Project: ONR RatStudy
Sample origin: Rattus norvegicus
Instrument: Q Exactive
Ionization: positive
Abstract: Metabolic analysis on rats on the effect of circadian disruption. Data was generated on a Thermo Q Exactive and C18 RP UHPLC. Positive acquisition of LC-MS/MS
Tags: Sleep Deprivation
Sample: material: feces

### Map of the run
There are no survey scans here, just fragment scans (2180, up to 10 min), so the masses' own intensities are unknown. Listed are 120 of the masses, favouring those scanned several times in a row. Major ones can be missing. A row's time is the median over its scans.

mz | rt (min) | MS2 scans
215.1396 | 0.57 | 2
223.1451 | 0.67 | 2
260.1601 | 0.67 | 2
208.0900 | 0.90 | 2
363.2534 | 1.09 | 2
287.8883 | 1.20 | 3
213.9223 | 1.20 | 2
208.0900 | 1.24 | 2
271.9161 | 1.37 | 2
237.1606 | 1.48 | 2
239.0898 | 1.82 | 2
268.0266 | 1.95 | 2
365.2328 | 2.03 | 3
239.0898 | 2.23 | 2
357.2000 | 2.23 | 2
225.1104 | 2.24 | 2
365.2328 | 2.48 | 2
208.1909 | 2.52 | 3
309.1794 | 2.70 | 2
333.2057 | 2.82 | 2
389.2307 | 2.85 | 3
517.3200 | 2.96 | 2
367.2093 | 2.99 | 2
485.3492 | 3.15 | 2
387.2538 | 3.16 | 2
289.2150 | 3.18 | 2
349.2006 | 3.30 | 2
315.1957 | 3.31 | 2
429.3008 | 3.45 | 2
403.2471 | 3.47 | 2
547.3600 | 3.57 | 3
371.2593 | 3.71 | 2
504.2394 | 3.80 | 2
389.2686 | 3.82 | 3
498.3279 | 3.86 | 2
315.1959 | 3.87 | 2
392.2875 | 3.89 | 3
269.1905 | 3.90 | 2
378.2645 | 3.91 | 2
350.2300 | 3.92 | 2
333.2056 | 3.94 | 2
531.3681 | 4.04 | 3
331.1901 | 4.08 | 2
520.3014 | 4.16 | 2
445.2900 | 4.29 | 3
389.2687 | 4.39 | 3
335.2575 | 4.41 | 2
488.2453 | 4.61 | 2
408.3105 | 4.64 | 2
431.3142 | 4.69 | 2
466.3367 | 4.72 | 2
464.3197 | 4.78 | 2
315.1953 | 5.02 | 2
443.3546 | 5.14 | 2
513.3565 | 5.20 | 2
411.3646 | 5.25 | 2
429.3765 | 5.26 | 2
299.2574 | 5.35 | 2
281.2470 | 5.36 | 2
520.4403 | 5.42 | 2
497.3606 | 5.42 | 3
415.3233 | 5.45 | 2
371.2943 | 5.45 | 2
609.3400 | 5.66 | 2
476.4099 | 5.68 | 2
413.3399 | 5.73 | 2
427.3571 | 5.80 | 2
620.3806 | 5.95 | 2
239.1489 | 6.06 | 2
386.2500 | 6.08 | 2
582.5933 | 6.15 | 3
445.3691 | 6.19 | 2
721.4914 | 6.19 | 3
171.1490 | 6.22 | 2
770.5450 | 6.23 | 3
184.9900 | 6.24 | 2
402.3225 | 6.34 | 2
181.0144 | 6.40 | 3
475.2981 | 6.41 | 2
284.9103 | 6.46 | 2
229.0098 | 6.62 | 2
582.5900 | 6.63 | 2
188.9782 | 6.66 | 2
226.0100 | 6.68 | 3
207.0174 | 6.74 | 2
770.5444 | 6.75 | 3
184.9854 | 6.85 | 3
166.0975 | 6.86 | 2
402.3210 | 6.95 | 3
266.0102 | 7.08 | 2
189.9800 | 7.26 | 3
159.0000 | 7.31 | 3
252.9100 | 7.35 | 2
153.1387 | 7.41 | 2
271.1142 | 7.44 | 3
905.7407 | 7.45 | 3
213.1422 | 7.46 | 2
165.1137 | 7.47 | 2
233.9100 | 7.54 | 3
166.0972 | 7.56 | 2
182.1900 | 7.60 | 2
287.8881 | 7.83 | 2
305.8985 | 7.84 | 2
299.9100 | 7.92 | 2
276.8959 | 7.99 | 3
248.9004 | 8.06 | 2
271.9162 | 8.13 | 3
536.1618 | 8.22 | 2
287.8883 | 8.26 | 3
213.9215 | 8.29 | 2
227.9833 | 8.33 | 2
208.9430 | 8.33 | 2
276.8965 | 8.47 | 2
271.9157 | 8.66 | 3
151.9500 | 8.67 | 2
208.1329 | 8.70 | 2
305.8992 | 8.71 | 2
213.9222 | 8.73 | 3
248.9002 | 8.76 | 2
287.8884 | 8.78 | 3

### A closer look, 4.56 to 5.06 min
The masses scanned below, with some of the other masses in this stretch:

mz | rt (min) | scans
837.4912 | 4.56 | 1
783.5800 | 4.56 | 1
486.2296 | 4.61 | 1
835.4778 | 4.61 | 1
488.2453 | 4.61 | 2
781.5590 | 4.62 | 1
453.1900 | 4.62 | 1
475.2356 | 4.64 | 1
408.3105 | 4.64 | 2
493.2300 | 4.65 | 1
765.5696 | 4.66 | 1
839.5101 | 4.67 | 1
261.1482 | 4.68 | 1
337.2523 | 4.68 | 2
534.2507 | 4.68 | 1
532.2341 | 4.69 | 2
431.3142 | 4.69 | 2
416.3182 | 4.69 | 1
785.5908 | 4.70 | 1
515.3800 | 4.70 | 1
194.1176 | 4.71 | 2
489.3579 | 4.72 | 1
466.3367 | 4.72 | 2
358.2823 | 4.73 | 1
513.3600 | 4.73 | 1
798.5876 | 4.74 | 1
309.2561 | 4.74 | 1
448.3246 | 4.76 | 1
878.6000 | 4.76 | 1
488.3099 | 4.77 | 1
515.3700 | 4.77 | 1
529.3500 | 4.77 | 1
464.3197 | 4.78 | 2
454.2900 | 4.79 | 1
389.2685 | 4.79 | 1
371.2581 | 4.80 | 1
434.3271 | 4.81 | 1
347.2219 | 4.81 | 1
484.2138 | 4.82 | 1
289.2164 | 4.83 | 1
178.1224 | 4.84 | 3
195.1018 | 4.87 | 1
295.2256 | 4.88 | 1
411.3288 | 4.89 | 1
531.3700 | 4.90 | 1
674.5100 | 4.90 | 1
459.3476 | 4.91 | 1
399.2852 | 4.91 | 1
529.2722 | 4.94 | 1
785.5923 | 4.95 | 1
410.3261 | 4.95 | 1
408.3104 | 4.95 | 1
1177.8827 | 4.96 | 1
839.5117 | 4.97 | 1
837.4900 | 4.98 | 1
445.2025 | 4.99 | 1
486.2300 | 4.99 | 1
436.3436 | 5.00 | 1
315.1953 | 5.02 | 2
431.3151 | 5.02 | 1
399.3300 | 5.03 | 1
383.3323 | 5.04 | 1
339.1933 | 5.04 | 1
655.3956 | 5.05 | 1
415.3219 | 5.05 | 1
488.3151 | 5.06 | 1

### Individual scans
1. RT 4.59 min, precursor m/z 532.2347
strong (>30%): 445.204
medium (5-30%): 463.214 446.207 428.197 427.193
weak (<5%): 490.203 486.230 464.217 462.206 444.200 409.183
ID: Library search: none. Tentative formulas, best first: C31H34NO7+ 0.37.

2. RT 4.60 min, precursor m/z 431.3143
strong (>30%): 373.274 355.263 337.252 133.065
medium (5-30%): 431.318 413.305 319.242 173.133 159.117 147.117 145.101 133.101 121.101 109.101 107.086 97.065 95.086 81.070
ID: [M+H-2H2O]+ of C27H46O6; a weak lead is CC(CCC(=O)OCCCO)C1CCC2C3C(O)C(O)C4CC(O)CCC4(C)C3CCC12C or something close to it.
Assigned peaks:
- 81.070 = C6H9+
- 95.086 = C7H11+
- 97.065 = C6H9O+
- 107.086 = C8H11+
- 109.101 = C8H13+
- 121.101 = C9H13+
- 133.065 = C9H9O+
- 133.101 = C10H13+
- 145.101 = C11H13+
- 147.117 = C11H15+
- 159.117 = C12H15+
- 173.133 = C13H17+
- 319.242 = C24H31+
- 337.252 = C24H33O+
- 355.263 = C24H35O2+ (loss of C3H8O2)
- 373.274 = C24H37O3+ (loss of C3H6O)
- 413.305 = C27H41O3+ (loss of H2O)
- 431.318 = C27H43O4+ precursor
Chance of each structure for C27H46O6 [M+H-2H2O]+:
- CC(CCC(=O)OCCCO)C1CCC2C3C(O)C(O)C4CC(O)CCC4(C)C3CCC12C, p=13%
- not listed, p=87%

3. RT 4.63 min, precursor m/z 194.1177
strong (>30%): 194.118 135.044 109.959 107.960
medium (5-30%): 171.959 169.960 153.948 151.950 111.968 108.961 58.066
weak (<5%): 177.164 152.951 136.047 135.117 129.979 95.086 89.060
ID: C11H16NO2+; most likely C11H15NO2 as [M+H]+. No structure assigned.

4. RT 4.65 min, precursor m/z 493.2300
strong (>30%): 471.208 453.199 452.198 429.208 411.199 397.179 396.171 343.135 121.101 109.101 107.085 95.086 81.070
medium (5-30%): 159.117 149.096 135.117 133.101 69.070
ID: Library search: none. Formula: undetermined. Fragments with one fitting formula: 159.117 C12H15+, 135.117 C10H15+, 133.101 C10H13+, 121.101 C9H13+, 109.101 C8H13+, 107.085 C8H11+, 95.086 C7H11+, 81.070 C6H9+, 69.070 C5H9+.

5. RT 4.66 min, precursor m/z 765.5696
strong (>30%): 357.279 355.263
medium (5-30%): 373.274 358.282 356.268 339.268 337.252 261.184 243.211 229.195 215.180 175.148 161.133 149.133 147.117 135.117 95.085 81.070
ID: [M+H]+ of C48H76O7; a weak lead is CC(CCC(=O)OC1CCC2(C)C(C1)CC(O)C1C2CCC2(C)C(C(C)CCC(=O)O)CCC12)C1CCC2C3C(=O)CC4CC(O)CCC4(C)C3CCC12C or something close to it. This scan alone may not settle the call.
Assigned peaks:
- 81.070 = C6H9+
- 95.085 = C7H11+
- 135.117 = C10H15+
- 147.117 = C11H15+
- 149.133 = C11H17+
- 161.133 = C12H17+
- 175.148 = C13H19+
- 215.180 = C16H23+
- 229.195 = C17H25+
- 243.211 = C18H27+
- 261.184 = C17H25O2+
- 337.252 = C24H33O+
- 339.268 = C24H35O+
- 355.263 = C24H35O2+
- 357.279 = C24H37O2+
- 373.274 = C24H37O3+
Chance of each structure:
- CC(CCC(=O)OC1CCC2(C)C(C1)CC(O)C1C2CCC2(C)C(C(C)CCC(=O)O)CCC12)C1CCC2C3C(=O)CC4CC(O)CCC4(C)C3CCC12C as [M+H]+, p=20%
- CC(CCC(=O)O)C1CCC2C3C(O)CC4CC(OC(=O)CCC(C)C5CCC6C7C(O)CC8CC(O)CCC8(C)C7CC(O)C56C)CCC4(C)C3CCC12C as [M+H-H2O]+, p=7%
- CC(CCC(=O)OC1CCC2(C)C(CCC3C2CC(O)C2(C)C(C(C)CCC(=O)O)CCC32)C1)C1CCC2C3CCC4CC(O)CCC4(C)C3CC(=O)C12C as [M+H]+, p=4%
- not listed, p=69%

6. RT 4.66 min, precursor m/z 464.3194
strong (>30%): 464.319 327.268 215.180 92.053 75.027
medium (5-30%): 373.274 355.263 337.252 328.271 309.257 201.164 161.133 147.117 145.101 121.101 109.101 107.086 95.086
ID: C27H46NO3S+; most likely C27H45NO3S as [M+H]+. No structure assigned.
Assigned peaks:
- 75.027 = C3H7S+
- 92.053 = C3H10NS+
- 95.086 = C7H11+
- 107.086 = C8H11+
- 109.101 = C8H13+
- 121.101 = C9H13+
- 145.101 = C11H13+
- 147.117 = C11H15+
- 161.133 = C12H17+
- 201.164 = C15H21+
- 215.180 = C16H23+
- 309.257 = C23H33+
- 327.268 = C23H35O+
- 337.252 = C24H33O+
- 355.263 = C24H35O2+
- 373.274 = C24H37O3+ (loss of C3H9NS)
- 464.319 = C27H46NO3S+ precursor
Chance of each structure for C27H45NO3S [M+H]+:
- CSCCNC(=O)CCC(C)C1CCC2C3CCC4CC(O)CCC4(C)C3CC(=O)C12C (in silico), p=12%
- not listed, p=88%

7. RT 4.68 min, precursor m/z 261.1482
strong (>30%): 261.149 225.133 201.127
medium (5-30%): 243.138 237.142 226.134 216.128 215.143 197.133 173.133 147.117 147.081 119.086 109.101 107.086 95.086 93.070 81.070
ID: C16H21O3+; most likely C16H20O3 as [M+H]+. No structure assigned.
Assigned peaks:
- 81.070 = C6H9+
- 93.070 = C7H9+
- 95.086 = C7H11+
- 107.086 = C8H11+
- 109.101 = C8H13+
- 119.086 = C9H11+
- 147.081 = C10H11O+
- 147.117 = C11H15+
- 173.133 = C13H17+ (loss of C3H4O3)
- 197.133 = C15H17+ (loss of CH2O2 + H2O)
- 201.127 = C14H17O+ (loss of C2H4O2)
- 215.143 = C15H19O+ (loss of CH2O2)
- 243.138 = C16H19O2+ (loss of H2O)
- 261.149 = C16H21O3+ precursor

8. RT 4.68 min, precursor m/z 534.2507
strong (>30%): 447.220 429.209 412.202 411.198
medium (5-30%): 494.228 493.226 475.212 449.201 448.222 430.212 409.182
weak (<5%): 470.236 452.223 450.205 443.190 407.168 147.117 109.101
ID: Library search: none. Tentative formulas, best first: C31H36NO7+ 0.21.

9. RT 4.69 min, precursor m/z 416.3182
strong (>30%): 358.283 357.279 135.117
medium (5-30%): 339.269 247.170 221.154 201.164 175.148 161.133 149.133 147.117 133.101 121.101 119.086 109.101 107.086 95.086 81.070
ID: Ion formula probably C26H42NO3+. Class: Steroids and steroid derivatives. This scan alone may not settle the call.
Assigned peaks:
- 81.070 = C6H9+
- 95.086 = C7H11+
- 107.086 = C8H11+
- 109.101 = C8H13+
- 119.086 = C9H11+
- 121.101 = C9H13+
- 133.101 = C10H13+
- 135.117 = C10H15+
- 147.117 = C11H15+
- 149.133 = C11H17+
- 161.133 = C12H17+
- 175.148 = C13H19+
- 201.164 = C15H21+
- 221.154 = C14H21O2+
- 247.170 = C16H23O2+
- 339.269 = C24H35O+ (loss of C2H7NO2)
- 357.279 = C24H37O2+ (loss of C2H5NO)

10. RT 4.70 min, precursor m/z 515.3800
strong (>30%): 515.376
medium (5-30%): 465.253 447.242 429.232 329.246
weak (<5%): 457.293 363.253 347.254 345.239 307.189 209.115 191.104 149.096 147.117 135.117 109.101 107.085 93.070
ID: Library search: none. Formula: undetermined. Fragments with one fitting formula: 147.117 C11H15+, 135.117 C10H15+, 109.101 C8H13+, 107.085 C8H11+, 93.070 C7H9+.

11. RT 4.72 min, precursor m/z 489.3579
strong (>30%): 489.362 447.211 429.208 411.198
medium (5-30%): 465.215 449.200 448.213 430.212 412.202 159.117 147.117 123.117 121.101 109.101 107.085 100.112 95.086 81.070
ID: The ion is C30H49O5+.
Assigned peaks:
- 81.070 = C6H9+
- 95.086 = C7H11+
- 107.085 = C8H11+
- 109.101 = C8H13+
- 121.101 = C9H13+
- 123.117 = C9H15+
- 147.117 = C11H15+
- 159.117 = C12H15+
- 489.362 = C30H49O5+ precursor

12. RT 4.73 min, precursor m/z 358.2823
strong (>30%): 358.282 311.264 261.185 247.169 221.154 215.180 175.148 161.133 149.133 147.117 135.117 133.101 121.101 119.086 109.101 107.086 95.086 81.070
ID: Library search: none. Formula: undetermined. Fragments with one fitting formula: 161.133 C12H17+, 149.133 C11H17+, 147.117 C11H15+, 135.117 C10H15+, 133.101 C10H13+, 121.101 C9H13+, 119.086 C9H11+, 109.101 C8H13+, 107.086 C8H11+, 95.086 C7H11+, 81.070 C6H9+.

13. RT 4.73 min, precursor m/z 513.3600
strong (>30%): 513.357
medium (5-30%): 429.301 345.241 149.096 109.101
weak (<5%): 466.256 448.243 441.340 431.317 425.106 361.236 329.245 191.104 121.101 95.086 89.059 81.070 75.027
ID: Ion formula probably C32H49O5+.
Assigned peaks:
- 81.070 = C6H9+
- 95.086 = C7H11+
- 109.101 = C8H13+
- 121.101 = C9H13+
- 149.096 = C10H13O+
- 329.245 = C22H33O2+
- 345.241 = C22H33O3+
- 361.236 = C22H33O4+
- 429.301 = C27H41O4+ (loss of C5H8O)
- 431.317 = C27H43O4+ (loss of C5H6O)
- 441.340 = C29H45O3+ (loss of C3H4O2)
- 513.357 = C32H49O5+ precursor

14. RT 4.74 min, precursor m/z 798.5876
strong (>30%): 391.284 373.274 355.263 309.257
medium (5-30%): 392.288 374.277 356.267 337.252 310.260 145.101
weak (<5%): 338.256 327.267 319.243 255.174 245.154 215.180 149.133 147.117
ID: Likely 12-Ketolithocholic acid, CC(CCC(=O)O)C1CCC2C3CCC4CC(O)CCC4(C)C3CC(=O)C12C or a close isomer (C24H38O4, [2M+NH4]+). This ion alone may not settle the call.
Assigned peaks:
- 145.101 = C11H13+
- 149.133 = C11H17+
- 215.180 = C16H23+
- 309.257 = C23H33+
- 337.252 = C24H33O+
- 355.263 = C24H35O2+
- 373.274 = C24H37O3+
- 391.284 = C24H39O4+

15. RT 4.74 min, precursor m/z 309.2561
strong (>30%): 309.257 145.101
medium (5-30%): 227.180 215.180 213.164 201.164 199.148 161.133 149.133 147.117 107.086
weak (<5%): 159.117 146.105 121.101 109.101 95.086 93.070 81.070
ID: Ion formula probably C23H33+. Possibly formed in the source.
Assigned peaks:
- 81.070 = C6H9+
- 93.070 = C7H9+
- 95.086 = C7H11+
- 107.086 = C8H11+
- 109.101 = C8H13+
- 121.101 = C9H13+
- 145.101 = C11H13+
- 147.117 = C11H15+
- 149.133 = C11H17+
- 159.117 = C12H15+
- 161.133 = C12H17+
- 199.148 = C15H19+
- 201.164 = C15H21+
- 213.164 = C16H21+ (loss of C7H12)
- 215.180 = C16H23+ (loss of C7H10)
- 227.180 = C17H23+ (loss of C6H10)
- 309.257 = C23H33+ precursor

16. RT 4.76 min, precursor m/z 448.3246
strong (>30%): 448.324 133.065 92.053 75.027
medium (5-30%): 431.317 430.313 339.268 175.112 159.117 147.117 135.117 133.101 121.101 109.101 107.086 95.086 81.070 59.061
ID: Ion formula probably C27H46NO2S+.
Assigned peaks:
- 75.027 = C3H7S+
- 81.070 = C6H9+
- 92.053 = C3H10NS+
- 95.086 = C7H11+
- 107.086 = C8H11+
- 109.101 = C8H13+
- 121.101 = C9H13+
- 133.065 = C9H9O+
- 133.101 = C10H13+
- 135.117 = C10H15+
- 147.117 = C11H15+
- 159.117 = C12H15+
- 175.112 = C12H15O+
- 339.268 = C24H35O+
- 430.313 = C27H44NOS+ (loss of H2O)
- 448.324 = C27H46NO2S+ precursor

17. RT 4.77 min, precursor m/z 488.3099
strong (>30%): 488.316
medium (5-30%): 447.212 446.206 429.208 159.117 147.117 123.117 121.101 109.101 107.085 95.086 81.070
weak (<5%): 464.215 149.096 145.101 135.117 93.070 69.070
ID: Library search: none. Formula: undetermined. Fragments with one fitting formula: 159.117 C12H15+, 147.117 C11H15+, 145.101 C11H13+, 135.117 C10H15+, 123.117 C9H15+, 121.101 C9H13+, 109.101 C8H13+, 107.085 C8H11+, 95.086 C7H11+, 93.070 C7H9+, 81.070 C6H9+, 69.070 C5H9+.

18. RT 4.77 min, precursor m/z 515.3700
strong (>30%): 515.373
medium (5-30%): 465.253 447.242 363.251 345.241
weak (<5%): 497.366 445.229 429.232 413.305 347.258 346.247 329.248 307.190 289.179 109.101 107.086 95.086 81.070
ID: Ion formula probably C32H51O5+. This scan alone may not settle the call.
Assigned peaks:
- 81.070 = C6H9+
- 95.086 = C7H11+
- 107.086 = C8H11+
- 109.101 = C8H13+
- 289.179 = C18H25O3+
- 307.190 = C18H27O4+
- 329.248 = C22H33O2+
- 345.241 = C22H33O3+
- 347.258 = C22H35O3+
- 363.251 = C22H35O4+
- 413.305 = C27H41O3+
- 497.366 = C32H49O4+ (loss of H2O)
- 515.373 = C32H51O5+ precursor

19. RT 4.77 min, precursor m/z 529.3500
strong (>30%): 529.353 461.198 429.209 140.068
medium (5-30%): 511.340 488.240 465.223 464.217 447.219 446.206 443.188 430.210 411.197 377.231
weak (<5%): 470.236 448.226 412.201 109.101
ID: Ion formula probably C30H50NaO6+. This scan alone may not settle the call. Much of the strong signal is not assigned to this ion.

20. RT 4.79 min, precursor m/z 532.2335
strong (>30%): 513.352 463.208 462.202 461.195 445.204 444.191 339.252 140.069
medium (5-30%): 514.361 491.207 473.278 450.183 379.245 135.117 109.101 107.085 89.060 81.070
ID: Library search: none. Formula: undetermined. Fragments with one fitting formula: 135.117 C10H15+, 109.101 C8H13+, 107.085 C8H11+, 89.060 C4H9O2+, 81.070 C6H9+.

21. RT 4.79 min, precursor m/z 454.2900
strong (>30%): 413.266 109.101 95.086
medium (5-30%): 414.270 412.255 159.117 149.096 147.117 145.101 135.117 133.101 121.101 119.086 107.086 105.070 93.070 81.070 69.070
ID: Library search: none. Tentative formulas, best first: C23H40N3O6+ 0.10. Fragments with one fitting formula: 159.117 C12H15+, 147.117 C11H15+, 145.101 C11H13+, 135.117 C10H15+, 133.101 C10H13+, 121.101 C9H13+, 119.086 C9H11+, 109.101 C8H13+, 107.086 C8H11+, 105.070 C8H9+, 95.086 C7H11+, 93.070 C7H9+, 81.070 C6H9+, 69.070 C5H9+.

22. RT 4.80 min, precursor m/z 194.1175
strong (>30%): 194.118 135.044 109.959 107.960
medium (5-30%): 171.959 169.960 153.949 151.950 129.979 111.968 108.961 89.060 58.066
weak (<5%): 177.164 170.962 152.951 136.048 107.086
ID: C11H16NO2+; most likely C11H15NO2 as [M+H]+. No structure assigned. Much of the strong signal is not assigned to this ion.

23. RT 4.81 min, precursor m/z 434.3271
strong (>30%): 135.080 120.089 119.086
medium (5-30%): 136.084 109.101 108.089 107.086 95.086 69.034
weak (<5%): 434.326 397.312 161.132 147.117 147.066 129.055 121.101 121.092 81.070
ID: The ion is C26H44NO4+. This scan alone may not settle the call.
Assigned peaks:
- 69.034 = C4H5O+
- 81.070 = C6H9+
- 95.086 = C7H11+
- 107.086 = C8H11+
- 109.101 = C8H13+
- 119.086 = C9H11+
- 135.080 = C9H11O+
- 434.326 = C26H44NO4+ precursor

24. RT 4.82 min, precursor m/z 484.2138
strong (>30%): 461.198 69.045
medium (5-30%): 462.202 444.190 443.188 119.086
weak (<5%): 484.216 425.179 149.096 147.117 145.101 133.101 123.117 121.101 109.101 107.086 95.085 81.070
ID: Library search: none. Formula: undetermined. Fragments with one fitting formula: 119.086 C9H11+, 69.045 C3H5N2+.

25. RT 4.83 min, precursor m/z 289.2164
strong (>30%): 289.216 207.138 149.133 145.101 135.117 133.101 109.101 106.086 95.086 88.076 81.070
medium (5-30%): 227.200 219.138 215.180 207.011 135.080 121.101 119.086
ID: The ion is C19H29O2+.
Assigned peaks:
- 81.070 = C6H9+
- 95.086 = C7H11+
- 109.101 = C8H13+
- 119.086 = C9H11+
- 121.101 = C9H13+
- 133.101 = C10H13+
- 135.080 = C9H11O+
- 135.117 = C10H15+
- 145.101 = C11H13+
- 149.133 = C11H17+
- 207.138 = C13H19O2+ (loss of C6H10)
- 215.180 = C16H23+ (loss of C3H6O2)
- 219.138 = C14H19O2+ (loss of C5H10)
- 289.216 = C19H29O2+ precursor

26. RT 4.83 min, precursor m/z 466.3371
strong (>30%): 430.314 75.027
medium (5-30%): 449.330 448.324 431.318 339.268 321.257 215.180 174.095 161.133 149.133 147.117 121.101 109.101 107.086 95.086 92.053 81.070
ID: [M+H]+ of C27H47NO3S; a weak lead is CSCCNC(=O)CCC(C)C1CCC2C3CCC4CC(O)CCC4(C)C3CC(O)C12C or something close to it. Class: Steroids and steroid derivatives.
Assigned peaks:
- 75.027 = C3H7S+
- 81.070 = C6H9+
- 92.053 = C3H10NS+
- 95.086 = C7H11+
- 107.086 = C8H11+
- 109.101 = C8H13+
- 121.101 = C9H13+
- 147.117 = C11H15+
- 149.133 = C11H17+
- 161.133 = C12H17+
- 174.095 = C8H16NOS+
- 215.180 = C16H23+
- 321.257 = C24H33+
- 339.268 = C24H35O+
- 430.314 = C27H44NOS+ (loss of 2 H2O)
- 448.324 = C27H46NO2S+ (loss of H2O)
Chance of each structure for C27H47NO3S [M+H]+:
- CSCCNC(=O)CCC(C)C1CCC2C3CCC4CC(O)CCC4(C)C3CC(O)C12C, p=43%
- CSCCNC(=O)CCC(C)C1CCC2C3C(O)CC4CC(O)CCC4(C)C3CCC12C, p=19%
- not listed, p=38%

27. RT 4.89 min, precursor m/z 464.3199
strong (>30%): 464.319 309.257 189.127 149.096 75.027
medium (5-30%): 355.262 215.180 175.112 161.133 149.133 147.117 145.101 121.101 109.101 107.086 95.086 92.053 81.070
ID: C27H46NO3S+; most likely C27H45NO3S as [M+H]+. No structure assigned.
Assigned peaks:
- 75.027 = C3H7S+
- 81.070 = C6H9+
- 92.053 = C3H10NS+
- 95.086 = C7H11+
- 107.086 = C8H11+
- 109.101 = C8H13+
- 121.101 = C9H13+
- 145.101 = C11H13+
- 147.117 = C11H15+
- 149.096 = C10H13O+
- 149.133 = C11H17+
- 161.133 = C12H17+
- 175.112 = C12H15O+
- 189.127 = C13H17O+
- 215.180 = C16H23+
- 309.257 = C23H33+
- 355.262 = C24H35O2+
- 464.319 = C27H46NO3S+ precursor
Chance of each structure for C27H45NO3S [M+H]+:
- CSCCNC(=O)CCC(C)C1CCC2C3CCC4CC(O)CCC4(C)C3CC(=O)C12C (in silico), p=22%
- not listed, p=78%

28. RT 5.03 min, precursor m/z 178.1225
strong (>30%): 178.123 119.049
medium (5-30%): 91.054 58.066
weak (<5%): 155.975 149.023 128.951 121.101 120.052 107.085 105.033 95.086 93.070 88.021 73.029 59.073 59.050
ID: Tentatively trimethyl(phenacyl)azanium, C[N+](C)(C)CC(=O)c1ccccc1 (C11H16NO, [M]+).
Assigned peaks:
- 58.066 = C3H8N+
- 59.050 = C3H7O+
- 91.054 = C7H7+ (loss of C4H9NO)
- 119.049 = C8H7O+ (loss of C3H9N)
- 178.123 = C11H16NO+ precursor
Chance of each structure for C11H16NO [M]+:
- trimethyl(phenacyl)azanium, C[N+](C)(C)CC(=O)c1ccccc1, p=62%
- not listed, p=38%

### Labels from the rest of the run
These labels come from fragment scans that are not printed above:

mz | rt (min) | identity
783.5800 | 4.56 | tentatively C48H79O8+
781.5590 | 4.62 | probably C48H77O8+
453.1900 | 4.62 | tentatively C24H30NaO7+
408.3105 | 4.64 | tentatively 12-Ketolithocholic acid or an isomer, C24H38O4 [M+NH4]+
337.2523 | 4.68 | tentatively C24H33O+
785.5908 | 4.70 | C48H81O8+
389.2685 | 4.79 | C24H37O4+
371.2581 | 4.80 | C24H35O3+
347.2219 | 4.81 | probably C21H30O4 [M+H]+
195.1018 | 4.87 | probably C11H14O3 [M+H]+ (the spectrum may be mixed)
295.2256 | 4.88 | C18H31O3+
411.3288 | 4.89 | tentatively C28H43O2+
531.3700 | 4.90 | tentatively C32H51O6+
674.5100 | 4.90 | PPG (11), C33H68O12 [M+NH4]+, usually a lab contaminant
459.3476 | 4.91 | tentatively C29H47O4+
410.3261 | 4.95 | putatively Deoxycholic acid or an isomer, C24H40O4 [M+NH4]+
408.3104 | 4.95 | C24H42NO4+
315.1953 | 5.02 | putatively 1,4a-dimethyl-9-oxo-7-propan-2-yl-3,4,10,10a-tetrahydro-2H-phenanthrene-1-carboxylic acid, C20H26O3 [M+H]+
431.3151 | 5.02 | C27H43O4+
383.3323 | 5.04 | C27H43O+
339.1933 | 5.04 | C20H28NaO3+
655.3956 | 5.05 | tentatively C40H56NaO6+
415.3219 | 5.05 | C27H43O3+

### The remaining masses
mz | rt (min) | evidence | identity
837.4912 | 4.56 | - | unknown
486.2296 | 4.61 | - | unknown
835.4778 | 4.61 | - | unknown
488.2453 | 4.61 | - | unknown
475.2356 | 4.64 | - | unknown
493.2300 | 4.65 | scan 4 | unknown
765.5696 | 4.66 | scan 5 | tentatively CC(CCC(=O)OC1CCC2(C)C(C1)CC(O)C1C2CCC2(C)C(C(C)CCC(=O)O)CCC12)C1CCC2C3C(=O)CC4CC(O)CCC4(C)C3CCC12C or an isomer, C48H76O7 [M+H]+
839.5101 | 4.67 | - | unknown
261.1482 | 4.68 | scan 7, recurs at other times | probably C16H20O3 [M+H]+ (perhaps background, or a peak's tail)
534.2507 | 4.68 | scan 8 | unknown
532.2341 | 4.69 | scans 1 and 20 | unknown
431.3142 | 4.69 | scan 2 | tentatively CC(CCC(=O)OCCCO)C1CCC2C3C(O)C(O)C4CC(O)CCC4(C)C3CCC12C or an isomer, C27H46O6 [M+H-2H2O]+
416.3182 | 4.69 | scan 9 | tentatively C26H42NO3+
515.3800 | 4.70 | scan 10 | unknown
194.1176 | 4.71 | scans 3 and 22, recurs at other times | probably C11H15NO2 [M+H]+ (perhaps background, or a peak's tail)
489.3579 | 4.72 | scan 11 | C30H49O5+
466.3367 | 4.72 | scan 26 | tentatively CSCCNC(=O)CCC(C)C1CCC2C3CCC4CC(O)CCC4(C)C3CC(O)C12C or an isomer, C27H47NO3S [M+H]+
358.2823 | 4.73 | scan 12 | unknown
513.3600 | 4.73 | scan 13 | tentatively C32H49O5+
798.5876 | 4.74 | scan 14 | likely 12-Ketolithocholic acid or an isomer, C24H38O4 [2M+NH4]+
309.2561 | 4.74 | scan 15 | tentatively C23H33+
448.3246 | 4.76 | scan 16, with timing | probably [M+H-H2O]+ of the molecule that gives 466.3367 (C27H47NO3S)
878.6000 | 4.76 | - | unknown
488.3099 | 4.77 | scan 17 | unknown
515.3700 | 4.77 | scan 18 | tentatively C32H51O5+
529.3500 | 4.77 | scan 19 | tentatively C30H50NaO6+ (the spectrum may be mixed)
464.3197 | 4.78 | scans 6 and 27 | probably C27H45NO3S [M+H]+
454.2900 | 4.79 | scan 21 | unknown
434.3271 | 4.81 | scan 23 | probably C26H44NO4+
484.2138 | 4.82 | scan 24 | unknown
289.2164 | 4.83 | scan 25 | C19H29O2+
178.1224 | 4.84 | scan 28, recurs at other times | tentatively trimethyl(phenacyl)azanium, C11H16NO [M]+ (perhaps background, or a peak's tail)
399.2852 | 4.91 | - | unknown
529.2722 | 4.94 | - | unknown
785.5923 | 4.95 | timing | probably [2M+H]+ of the molecule that gives 410.3261 (putatively Deoxycholic acid or an isomer)
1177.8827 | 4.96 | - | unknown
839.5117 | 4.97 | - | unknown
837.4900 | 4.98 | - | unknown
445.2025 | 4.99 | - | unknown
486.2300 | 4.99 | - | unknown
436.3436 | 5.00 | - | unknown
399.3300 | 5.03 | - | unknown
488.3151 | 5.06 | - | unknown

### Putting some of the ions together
- At 4.72 min, 2 masses probably come from one molecule, tentatively CSCCNC(=O)CCC(C)C1CCC2C3CCC4CC(O)CCC4(C)C3CC(O)C12C or an isomer (C27H47NO3S): 466.3367 [M+H]+ and 448.3246 [M+H-H2O]+.
- At 4.95 min, 2 masses probably come from one molecule, putatively Deoxycholic acid or an isomer (C24H40O4): 410.3261 [M+NH4]+ and 785.5923 [2M+H]+.